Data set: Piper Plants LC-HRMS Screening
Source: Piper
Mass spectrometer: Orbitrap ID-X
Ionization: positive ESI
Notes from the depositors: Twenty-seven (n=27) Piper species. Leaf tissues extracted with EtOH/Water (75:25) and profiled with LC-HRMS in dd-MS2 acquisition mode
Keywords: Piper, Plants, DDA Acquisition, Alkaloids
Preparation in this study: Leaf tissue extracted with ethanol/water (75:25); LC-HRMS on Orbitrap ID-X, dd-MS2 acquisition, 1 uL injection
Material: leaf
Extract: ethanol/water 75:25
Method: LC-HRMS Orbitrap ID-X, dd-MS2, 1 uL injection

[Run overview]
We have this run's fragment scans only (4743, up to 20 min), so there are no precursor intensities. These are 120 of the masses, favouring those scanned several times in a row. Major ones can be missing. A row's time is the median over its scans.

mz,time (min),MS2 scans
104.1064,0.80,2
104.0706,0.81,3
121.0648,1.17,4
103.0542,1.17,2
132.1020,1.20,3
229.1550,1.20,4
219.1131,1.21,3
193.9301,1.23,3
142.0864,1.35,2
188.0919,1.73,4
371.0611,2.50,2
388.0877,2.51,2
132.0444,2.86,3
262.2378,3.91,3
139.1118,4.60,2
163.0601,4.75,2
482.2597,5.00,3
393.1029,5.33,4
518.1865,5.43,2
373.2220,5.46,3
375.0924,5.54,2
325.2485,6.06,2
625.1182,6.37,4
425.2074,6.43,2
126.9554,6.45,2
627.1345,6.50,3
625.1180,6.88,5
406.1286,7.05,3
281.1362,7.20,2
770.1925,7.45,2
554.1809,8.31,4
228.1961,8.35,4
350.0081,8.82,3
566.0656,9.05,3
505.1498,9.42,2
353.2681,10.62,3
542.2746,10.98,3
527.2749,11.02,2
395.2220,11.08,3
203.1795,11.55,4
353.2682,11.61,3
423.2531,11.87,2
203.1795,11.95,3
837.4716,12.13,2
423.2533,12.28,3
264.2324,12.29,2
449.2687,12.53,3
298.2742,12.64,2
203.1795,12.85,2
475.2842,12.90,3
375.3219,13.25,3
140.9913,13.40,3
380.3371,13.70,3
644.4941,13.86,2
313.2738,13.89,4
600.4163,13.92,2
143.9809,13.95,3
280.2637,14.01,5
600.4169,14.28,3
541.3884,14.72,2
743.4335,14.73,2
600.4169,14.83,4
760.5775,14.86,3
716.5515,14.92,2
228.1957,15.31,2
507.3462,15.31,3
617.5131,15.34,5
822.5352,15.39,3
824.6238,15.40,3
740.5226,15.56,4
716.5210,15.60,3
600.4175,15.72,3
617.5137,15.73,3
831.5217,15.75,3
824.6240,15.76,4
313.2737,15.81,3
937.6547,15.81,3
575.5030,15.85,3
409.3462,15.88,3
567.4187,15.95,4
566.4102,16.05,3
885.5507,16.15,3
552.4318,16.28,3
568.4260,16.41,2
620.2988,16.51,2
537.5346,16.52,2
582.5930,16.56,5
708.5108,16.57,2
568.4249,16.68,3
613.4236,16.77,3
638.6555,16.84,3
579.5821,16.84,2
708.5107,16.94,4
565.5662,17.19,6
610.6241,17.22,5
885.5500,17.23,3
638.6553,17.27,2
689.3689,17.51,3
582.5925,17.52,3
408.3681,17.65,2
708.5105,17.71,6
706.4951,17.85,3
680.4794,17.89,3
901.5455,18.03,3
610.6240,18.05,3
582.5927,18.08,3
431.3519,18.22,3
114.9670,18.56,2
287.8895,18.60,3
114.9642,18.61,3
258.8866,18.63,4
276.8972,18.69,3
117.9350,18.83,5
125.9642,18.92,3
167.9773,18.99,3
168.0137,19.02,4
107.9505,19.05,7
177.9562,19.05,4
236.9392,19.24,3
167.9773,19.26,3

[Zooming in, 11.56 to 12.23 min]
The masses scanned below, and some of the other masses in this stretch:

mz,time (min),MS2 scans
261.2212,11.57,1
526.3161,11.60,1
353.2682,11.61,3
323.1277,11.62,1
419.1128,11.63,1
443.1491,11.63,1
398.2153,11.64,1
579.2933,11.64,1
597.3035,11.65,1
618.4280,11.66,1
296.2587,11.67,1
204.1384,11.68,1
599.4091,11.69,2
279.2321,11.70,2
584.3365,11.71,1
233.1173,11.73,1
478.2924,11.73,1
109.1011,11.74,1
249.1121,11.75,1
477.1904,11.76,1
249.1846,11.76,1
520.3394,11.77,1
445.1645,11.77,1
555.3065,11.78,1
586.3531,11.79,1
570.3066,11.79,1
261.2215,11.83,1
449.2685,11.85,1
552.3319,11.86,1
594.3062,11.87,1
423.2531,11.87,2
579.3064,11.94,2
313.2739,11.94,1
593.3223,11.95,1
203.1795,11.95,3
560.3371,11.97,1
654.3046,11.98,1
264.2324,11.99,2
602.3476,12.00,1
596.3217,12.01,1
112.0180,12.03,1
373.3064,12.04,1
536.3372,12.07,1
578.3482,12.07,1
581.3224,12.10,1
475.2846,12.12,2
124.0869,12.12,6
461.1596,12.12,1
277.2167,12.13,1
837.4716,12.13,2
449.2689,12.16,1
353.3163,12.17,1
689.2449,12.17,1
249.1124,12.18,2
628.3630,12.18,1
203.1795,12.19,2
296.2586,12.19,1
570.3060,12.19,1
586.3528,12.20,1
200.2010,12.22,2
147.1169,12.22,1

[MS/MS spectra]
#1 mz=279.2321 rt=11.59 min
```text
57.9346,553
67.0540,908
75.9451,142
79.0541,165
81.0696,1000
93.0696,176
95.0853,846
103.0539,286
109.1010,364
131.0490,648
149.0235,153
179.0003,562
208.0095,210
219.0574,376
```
Ion formula C18H31O2+; adduct and structure open.
Annotated peaks: 67.0540 C5H7+; 79.0541 C6H7+; 81.0696 C6H9+ (loss of C12H22O2); 93.0696 C7H9+ (loss of C11H22O2); 95.0853 C7H11+ (loss of C11H20O2); 103.0539 C8H7+; 109.1010 C8H13+ (loss of C10H18O2)

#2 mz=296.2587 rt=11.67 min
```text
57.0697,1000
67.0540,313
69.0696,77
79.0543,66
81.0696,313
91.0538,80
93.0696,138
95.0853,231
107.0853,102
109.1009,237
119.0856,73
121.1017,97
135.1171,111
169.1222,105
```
Ion formula C18H34NO2+; adduct and structure open.
Annotated peaks: 57.0697 C4H9+; 67.0540 C5H7+; 69.0696 C5H9+; 79.0543 C6H7+; 81.0696 C6H9+; 91.0538 C7H7+; 93.0696 C7H9+; 95.0853 C7H11+; 107.0853 C8H11+ (loss of C10H23NO2); 109.1009 C8H13+ (loss of C10H21NO2); 119.0856 C9H11+; 121.1017 C9H13+ (loss of C9H21NO2); 135.1171 C10H15+ (loss of C8H19NO2); 169.1222 C10H17O2+ (loss of C8H17N)

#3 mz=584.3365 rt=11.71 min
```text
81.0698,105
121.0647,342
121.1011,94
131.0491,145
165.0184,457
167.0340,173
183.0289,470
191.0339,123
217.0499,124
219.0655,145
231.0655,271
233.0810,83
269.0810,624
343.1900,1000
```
Tentative formulas, best first: C37H46NO5+, score 0.52. If C37H46NO5+: assigned product ions: 343.1900 C21H27O4+, 269.0810 C16H13O4+, 233.0810 C13H13O4+, 231.0655 C13H11O4+, 219.0655 C12H11O4+, 217.0499 C12H9O4+, 191.0339 C10H7O4+, 183.0289 C8H7O5+, 167.0340 C8H7O4+, 165.0184 C8H5O4+, 131.0491 C9H7O+, 121.1011 C9H13+, 121.0647 C8H9O+, 81.0698 C6H9+. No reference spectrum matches.

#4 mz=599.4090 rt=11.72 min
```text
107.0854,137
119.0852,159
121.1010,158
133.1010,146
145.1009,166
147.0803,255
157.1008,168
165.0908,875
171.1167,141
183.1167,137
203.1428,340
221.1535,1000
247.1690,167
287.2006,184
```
Best ion formula, uncertain: C40H55O4+.
Annotated peaks: 107.0854 C8H11+; 119.0852 C9H11+; 121.1010 C9H13+; 133.1010 C10H13+; 145.1009 C11H13+; 147.0803 C10H11O+; 157.1008 C12H13+; 165.0908 C10H13O2+; 171.1167 C13H15+; 183.1167 C14H15+; 203.1428 C14H19O+; 221.1535 C14H21O2+; 247.1690 C16H23O2+; 287.2006 C19H27O2+

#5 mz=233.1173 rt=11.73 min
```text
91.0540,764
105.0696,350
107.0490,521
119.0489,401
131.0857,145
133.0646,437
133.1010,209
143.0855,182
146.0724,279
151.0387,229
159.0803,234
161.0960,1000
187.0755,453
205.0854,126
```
Ion formula C14H17O3+; adduct and structure open.
Annotated peaks: 91.0540 C7H7+ (loss of C7H10O3); 105.0696 C8H9+ (loss of C6H8O3); 107.0490 C7H7O+ (loss of C7H10O2); 119.0489 C8H7O+ (loss of C6H10O2); 131.0857 C10H11+ (loss of C4H6O3); 133.0646 C9H9O+ (loss of C5H8O2); 133.1010 C10H13+ (loss of C4H4O3); 143.0855 C11H11+ (loss of C3H6O3); 146.0724 C10H10O+•; 151.0387 C8H7O3+ (loss of C6H10); 159.0803 C11H11O+ (loss of C3H6O2); 161.0960 C11H13O+ (loss of C3H4O2); 187.0755 C12H11O2+ (loss of C2H6O); 205.0854 C12H13O3+ (loss of C2H4)

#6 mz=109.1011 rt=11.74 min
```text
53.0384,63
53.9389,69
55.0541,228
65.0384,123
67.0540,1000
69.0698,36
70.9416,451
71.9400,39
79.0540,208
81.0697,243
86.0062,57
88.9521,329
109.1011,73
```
Ion formula C8H13+; adduct and structure open.
Annotated peaks: 53.0384 C4H5+ (loss of C4H8); 55.0541 C4H7+ (loss of C4H6); 65.0384 C5H5+ (loss of C3H8); 67.0540 C5H7+ (loss of C3H6); 79.0540 C6H7+ (loss of C2H6); 81.0697 C6H9+ (loss of C2H4); 109.1011 C8H13+ precursor

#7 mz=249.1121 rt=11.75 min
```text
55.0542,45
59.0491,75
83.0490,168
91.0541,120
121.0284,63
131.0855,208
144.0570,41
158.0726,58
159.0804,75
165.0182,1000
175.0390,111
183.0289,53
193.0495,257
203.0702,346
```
Ion formula C14H17O4+; adduct and structure open.
Annotated peaks: 55.0542 C4H7+ (loss of C10H10O4); 59.0491 C3H7O+ (loss of C11H10O3); 83.0490 C5H7O+ (loss of C9H10O3); 91.0541 C7H7+ (loss of C7H10O4); 121.0284 C7H5O2+ (loss of C7H12O2); 131.0855 C10H11+ (loss of C4H6O4); 159.0804 C11H11O+ (loss of C3H6O3); 165.0182 C8H5O4+ (loss of C6H12); 175.0390 C10H7O3+ (loss of C4H10O); 193.0495 C10H9O4+ (loss of C4H8); 203.0702 C12H11O3+ (loss of C2H6O)

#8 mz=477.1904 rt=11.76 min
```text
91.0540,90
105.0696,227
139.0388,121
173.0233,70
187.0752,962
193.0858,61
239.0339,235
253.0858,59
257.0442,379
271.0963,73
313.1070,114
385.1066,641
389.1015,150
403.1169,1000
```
Low-mass fragments fit 139.0388 C7H7O3+, 105.0696 C8H9+, 91.0540 C7H7+. Formula: undetermined. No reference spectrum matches.

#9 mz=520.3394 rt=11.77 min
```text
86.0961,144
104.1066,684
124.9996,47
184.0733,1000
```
lysophosphatidylcholine; LPC 18:2; C26H50NO7P; [M+H]+.
Annotated peaks: 86.0961 C5H12N+; 104.1066 C5H14NO+; 124.9996 C2H6O4P+; 184.0733 C5H15NO4P+

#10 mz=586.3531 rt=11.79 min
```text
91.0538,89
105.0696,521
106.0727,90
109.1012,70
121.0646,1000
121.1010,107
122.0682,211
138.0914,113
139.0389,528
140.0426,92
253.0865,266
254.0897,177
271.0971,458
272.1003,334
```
Low-mass fragments fit 139.0389 C7H7O3+, 138.0914 C8H12NO+, 121.1010 C9H13+, 121.0646 C8H9O+, 109.1012 C8H13+, 105.0696 C8H9+, 91.0538 C7H7+. Formula: undetermined. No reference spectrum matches.

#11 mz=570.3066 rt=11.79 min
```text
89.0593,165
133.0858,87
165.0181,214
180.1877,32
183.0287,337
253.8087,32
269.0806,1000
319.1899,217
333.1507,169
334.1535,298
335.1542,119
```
Best ion formula, uncertain: C32H44NO8+.
Annotated peaks: 165.0181 C8H5O4+; 183.0287 C8H7O5+; 269.0806 C16H13O4+; 319.1899 C19H27O4+

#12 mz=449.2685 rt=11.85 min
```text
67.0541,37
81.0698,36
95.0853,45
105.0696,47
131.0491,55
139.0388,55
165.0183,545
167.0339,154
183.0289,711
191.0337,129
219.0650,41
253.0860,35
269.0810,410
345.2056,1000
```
Ion formula C29H37O4+; adduct and structure open.
Annotated peaks: 95.0853 C7H11+; 105.0696 C8H9+; 131.0491 C9H7O+; 139.0388 C7H7O3+; 165.0183 C8H5O4+; 167.0339 C8H7O4+; 191.0337 C10H7O4+; 219.0650 C12H11O4+; 269.0810 C16H13O4+ (loss of C13H24); 345.2056 C21H29O4+ (loss of C8H8)

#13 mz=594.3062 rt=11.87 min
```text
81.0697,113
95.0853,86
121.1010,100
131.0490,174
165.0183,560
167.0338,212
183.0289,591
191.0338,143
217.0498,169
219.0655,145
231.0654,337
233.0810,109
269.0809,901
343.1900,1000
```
Tentative formulas, best first: C34H44NO8+, score 0.63. If C34H44NO8+: peaks explained: 343.1900 C21H27O4+, 269.0809 C16H13O4+, 233.0810 C13H13O4+, 231.0654 C13H11O4+, 219.0655 C12H11O4+, 217.0498 C12H9O4+, 191.0338 C10H7O4+, 183.0289 C8H7O5+, 167.0338 C8H7O4+, 165.0183 C8H5O4+, 131.0490 C9H7O+, 121.1010 C9H13+, 95.0853 C7H11+, 81.0697 C6H9+. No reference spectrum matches.

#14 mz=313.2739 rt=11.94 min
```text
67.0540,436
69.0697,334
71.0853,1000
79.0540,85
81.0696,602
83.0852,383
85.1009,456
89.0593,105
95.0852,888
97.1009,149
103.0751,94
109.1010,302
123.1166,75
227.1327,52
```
Ion formula C19H37O3+; adduct and structure open. Likely class: Glycerolipids.
Annotated peaks: 67.0540 C5H7+; 69.0697 C5H9+; 71.0853 C5H11+; 79.0540 C6H7+; 81.0696 C6H9+; 83.0852 C6H11+; 85.1009 C6H13+; 95.0852 C7H11+; 97.1009 C7H13+; 103.0751 C5H11O2+; 109.1010 C8H13+; 123.1166 C9H15+ (loss of C10H22O3)

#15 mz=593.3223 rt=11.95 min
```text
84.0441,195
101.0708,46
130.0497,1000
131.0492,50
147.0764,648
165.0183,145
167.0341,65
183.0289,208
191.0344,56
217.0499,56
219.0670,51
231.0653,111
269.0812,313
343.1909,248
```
Low-mass fragments fit 147.0764 C5H11N2O3+, 130.0497 C5H8NO3+, 84.0441 C4H6NO+. Often a marker: 84.0441 (glutamate or glutamine fragment); isomers are possible. Tentative formulas, best first: C34H45N2O7+, score 0.29. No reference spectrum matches.

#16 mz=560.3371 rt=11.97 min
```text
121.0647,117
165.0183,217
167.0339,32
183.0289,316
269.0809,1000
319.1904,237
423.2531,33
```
Tentative formulas, best first: C35H46NO5+, score 0.75. If C35H46NO5+: fragments: 319.1904 C19H27O4+, 269.0809 C16H13O4+, 183.0289 C8H7O5+, 165.0183 C8H5O4+, 121.0647 C8H9O+. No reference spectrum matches.

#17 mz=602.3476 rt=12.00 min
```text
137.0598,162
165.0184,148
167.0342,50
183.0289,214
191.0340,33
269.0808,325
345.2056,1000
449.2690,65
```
Tentative formulas, best first: C37H48NO6+, score 0.69. If C37H48NO6+: assigned ions: 449.2690 C29H37O4+, 345.2056 C21H29O4+, 269.0808 C16H13O4+, 183.0289 C8H7O5+, 167.0342 C8H7O4+, 165.0184 C8H5O4+, 137.0598 C8H9O2+. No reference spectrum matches.

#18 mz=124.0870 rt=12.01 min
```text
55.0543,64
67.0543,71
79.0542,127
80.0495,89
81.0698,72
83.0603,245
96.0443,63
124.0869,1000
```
Ion formula C6H10N3+; adduct and structure open.
Annotated peaks: 55.0543 C4H7+ (loss of C2H3N3); 67.0543 C5H7+ (loss of CH3N3); 80.0495 C5H6N+ (loss of CH4N2); 83.0603 C4H7N2+ (loss of C2H3N); 124.0869 C6H10N3+ precursor

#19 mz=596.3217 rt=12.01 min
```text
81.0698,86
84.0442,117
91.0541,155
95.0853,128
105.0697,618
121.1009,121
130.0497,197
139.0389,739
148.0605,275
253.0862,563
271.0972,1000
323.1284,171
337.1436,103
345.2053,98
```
Low-mass fragments fit 148.0605 C5H10NO4+, 139.0389 C7H7O3+, 130.0497 C5H8NO3+, 121.1009 C9H13+, 105.0697 C8H9+, 95.0853 C7H11+, 91.0541 C7H7+, 84.0442 C4H6NO+, 81.0698 C6H9+. Often a marker: 91.0541 (benzyl or tropylium); isomers are possible. Formula: undetermined. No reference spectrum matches.

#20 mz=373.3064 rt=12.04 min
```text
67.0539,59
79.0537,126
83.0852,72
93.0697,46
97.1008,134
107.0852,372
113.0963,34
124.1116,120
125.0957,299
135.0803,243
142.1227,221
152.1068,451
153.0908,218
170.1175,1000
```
C20H41N2O4+ fits the precursor's mass; [M+H]+ of C20H40N2O4. Structure not assigned.
Annotated peaks: 67.0539 C5H7+; 79.0537 C6H7+; 83.0852 C6H11+; 93.0697 C7H9+; 97.1008 C7H13+; 107.0852 C8H11+; 124.1116 C8H14N+; 125.0957 C8H13O+; 135.0803 C9H11O+; 142.1227 C8H16NO+; 152.1068 C9H14NO+; 153.0908 C9H13O2+; 170.1175 C9H16NO2+

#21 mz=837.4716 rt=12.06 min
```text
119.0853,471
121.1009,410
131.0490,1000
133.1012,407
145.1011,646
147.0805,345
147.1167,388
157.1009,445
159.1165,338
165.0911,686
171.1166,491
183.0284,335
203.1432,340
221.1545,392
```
Low-mass fragments fit 171.1166 C13H15+, 165.0911 C10H13O2+, 159.1165 C12H15+, 157.1009 C12H13+, 147.1167 C11H15+, 145.1011 C11H13+, 133.1012 C10H13+, 121.1009 C9H13+, 119.0853 C9H11+. Formula: undetermined. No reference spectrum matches.

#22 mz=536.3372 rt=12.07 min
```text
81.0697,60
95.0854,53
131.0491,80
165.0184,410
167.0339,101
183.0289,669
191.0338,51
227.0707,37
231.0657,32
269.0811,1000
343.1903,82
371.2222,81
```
Tentative formulas, best first: C33H46NO5+, score 0.83. If C33H46NO5+: peaks explained: 371.2222 C23H31O4+, 343.1903 C21H27O4+, 269.0811 C16H13O4+, 191.0338 C10H7O4+, 183.0289 C8H7O5+, 167.0339 C8H7O4+, 165.0184 C8H5O4+, 131.0491 C9H7O+, 95.0854 C7H11+, 81.0697 C6H9+. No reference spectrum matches.

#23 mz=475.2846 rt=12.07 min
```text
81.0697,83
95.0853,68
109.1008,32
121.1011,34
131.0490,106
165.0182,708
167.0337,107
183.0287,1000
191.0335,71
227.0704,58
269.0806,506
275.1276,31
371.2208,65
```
Low-mass fragments fit 95.0853 C7H11+, 81.0697 C6H9+. Formula: undetermined. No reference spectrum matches.

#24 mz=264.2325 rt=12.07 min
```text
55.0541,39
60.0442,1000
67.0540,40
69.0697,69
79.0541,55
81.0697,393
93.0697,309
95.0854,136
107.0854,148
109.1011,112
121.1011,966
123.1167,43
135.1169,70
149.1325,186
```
Ion formula C17H30NO+; adduct and structure open. Likely class: Prenol lipids.
Chance of each structure for C17H29NO [M+H]+: CC(=O)NC1(C)CCC(C(C)=CC=CC(C)C)CC1 (16%); CC(=O)NC(C)(CCC=C(C)C)C1CC=C(C)CC1 (in silico) (6%); CC(=O)NC12CCCC(C)(CCC3C1CC3(C)C)C2 (4%); other (74%)
Annotated peaks: 60.0442 C2H6NO+; 69.0697 C5H9+ (loss of C12H21NO); 79.0541 C6H7+ (loss of C11H23NO); 81.0697 C6H9+ (loss of C11H21NO); 93.0697 C7H9+ (loss of C10H21NO); 95.0854 C7H11+ (loss of C10H19NO); 107.0854 C8H11+ (loss of C9H19NO); 109.1011 C8H13+ (loss of C9H17NO); 121.1011 C9H13+ (loss of C8H17NO); 123.1167 C9H15+ (loss of C8H15NO); 135.1169 C10H15+ (loss of C7H15NO); 149.1325 C11H17+ (loss of C6H13NO)

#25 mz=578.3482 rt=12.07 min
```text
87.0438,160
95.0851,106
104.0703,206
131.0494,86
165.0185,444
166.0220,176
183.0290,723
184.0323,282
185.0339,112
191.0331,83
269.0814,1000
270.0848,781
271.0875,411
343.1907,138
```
Low-mass fragments fit 104.0703 C4H10NO2+, 95.0851 C7H11+, 87.0438 C4H7O2+. Formula: undetermined. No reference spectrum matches.

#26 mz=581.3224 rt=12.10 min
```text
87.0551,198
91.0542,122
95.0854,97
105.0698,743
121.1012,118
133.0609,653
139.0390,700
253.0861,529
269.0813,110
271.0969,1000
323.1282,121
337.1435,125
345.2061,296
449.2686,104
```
Low-mass fragments fit 139.0390 C7H7O3+, 121.1012 C9H13+, 105.0698 C8H9+, 95.0854 C7H11+, 91.0542 C7H7+, 87.0551 C3H7N2O+. Tentative formulas, best first: C33H45N2O7+, score 0.36. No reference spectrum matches.

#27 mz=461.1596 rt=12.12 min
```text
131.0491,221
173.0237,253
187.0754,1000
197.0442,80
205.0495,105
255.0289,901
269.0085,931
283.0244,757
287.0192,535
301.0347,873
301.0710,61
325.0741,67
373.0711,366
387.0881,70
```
Best ion formula, uncertain: C27H25O7+. A better scan would help confirm this.
Annotated peaks: 131.0491 C9H7O+; 187.0754 C12H11O2+; 197.0442 C9H9O5+; 205.0495 C11H9O4+; 301.0347 C15H9O7+ (loss of C12H16); 301.0710 C16H13O6+ (loss of C11H12O); 373.0711 C22H13O6+ (loss of C5H12O)

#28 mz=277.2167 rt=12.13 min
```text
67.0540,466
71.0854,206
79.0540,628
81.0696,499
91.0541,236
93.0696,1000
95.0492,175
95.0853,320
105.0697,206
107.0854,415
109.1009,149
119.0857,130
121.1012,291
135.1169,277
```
Ion formula C18H29O2+; adduct and structure open.
Annotated peaks: 67.0540 C5H7+; 71.0854 C5H11+; 79.0540 C6H7+ (loss of C12H22O2); 81.0696 C6H9+ (loss of C12H20O2); 91.0541 C7H7+ (loss of C11H22O2); 93.0696 C7H9+ (loss of C11H20O2); 95.0492 C6H7O+ (loss of C12H22O); 95.0853 C7H11+ (loss of C11H18O2); 105.0697 C8H9+ (loss of C10H20O2); 107.0854 C8H11+ (loss of C10H18O2); 109.1009 C8H13+ (loss of C10H16O2); 119.0857 C9H11+ (loss of C9H18O2); 121.1012 C9H13+ (loss of C9H16O2); 135.1169 C10H15+ (loss of C8H14O2)

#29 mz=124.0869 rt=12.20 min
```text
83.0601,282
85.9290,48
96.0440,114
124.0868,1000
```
Ion formula C6H10N3+; adduct and structure open.
Annotated peaks: 83.0601 C4H7N2+ (loss of C2H3N); 124.0868 C6H10N3+ precursor

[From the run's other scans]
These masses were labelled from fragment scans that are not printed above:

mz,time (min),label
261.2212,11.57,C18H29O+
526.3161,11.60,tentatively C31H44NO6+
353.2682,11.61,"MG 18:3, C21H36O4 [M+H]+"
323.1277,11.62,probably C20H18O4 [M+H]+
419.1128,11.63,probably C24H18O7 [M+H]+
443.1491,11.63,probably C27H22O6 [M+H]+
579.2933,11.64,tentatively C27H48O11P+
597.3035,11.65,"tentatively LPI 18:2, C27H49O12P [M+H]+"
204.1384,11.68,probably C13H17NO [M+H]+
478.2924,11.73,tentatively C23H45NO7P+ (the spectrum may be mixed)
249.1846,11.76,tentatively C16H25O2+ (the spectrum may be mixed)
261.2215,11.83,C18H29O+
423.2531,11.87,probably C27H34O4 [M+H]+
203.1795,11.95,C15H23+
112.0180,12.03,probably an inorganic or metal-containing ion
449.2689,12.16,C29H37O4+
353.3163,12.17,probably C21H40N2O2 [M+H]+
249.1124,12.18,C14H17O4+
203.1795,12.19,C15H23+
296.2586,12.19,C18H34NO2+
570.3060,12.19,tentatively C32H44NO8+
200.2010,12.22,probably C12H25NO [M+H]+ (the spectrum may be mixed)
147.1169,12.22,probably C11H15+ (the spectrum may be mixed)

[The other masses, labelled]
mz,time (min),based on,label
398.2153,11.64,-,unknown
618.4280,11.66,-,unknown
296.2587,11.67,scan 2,C18H34NO2+
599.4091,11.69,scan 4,tentatively C40H55O4+
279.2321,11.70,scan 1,C18H31O2+
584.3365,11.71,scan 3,unknown
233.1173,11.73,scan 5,C14H17O3+
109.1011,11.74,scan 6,C8H13+
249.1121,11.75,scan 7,C14H17O4+
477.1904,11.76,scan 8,unknown
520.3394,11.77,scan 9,"LPC 18:2, C26H50NO7P [M+H]+"
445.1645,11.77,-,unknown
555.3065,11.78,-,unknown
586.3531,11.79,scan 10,unknown
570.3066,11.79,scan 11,tentatively C32H44NO8+
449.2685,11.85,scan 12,C29H37O4+
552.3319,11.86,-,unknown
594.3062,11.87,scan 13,unknown
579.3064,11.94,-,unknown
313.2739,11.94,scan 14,C19H37O3+
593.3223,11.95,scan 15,unknown
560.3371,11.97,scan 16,unknown
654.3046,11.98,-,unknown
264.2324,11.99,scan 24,C17H30NO+
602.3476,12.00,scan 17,unknown
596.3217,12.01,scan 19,unknown
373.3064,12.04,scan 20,probably C20H40N2O4 [M+H]+
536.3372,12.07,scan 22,unknown
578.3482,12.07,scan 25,unknown
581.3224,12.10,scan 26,unknown
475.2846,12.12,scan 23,unknown
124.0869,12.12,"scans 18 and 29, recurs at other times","C6H10N3+ (perhaps background, or a peak's tail)"
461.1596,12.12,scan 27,tentatively C27H25O7+
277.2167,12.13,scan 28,C18H29O2+
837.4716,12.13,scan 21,unknown
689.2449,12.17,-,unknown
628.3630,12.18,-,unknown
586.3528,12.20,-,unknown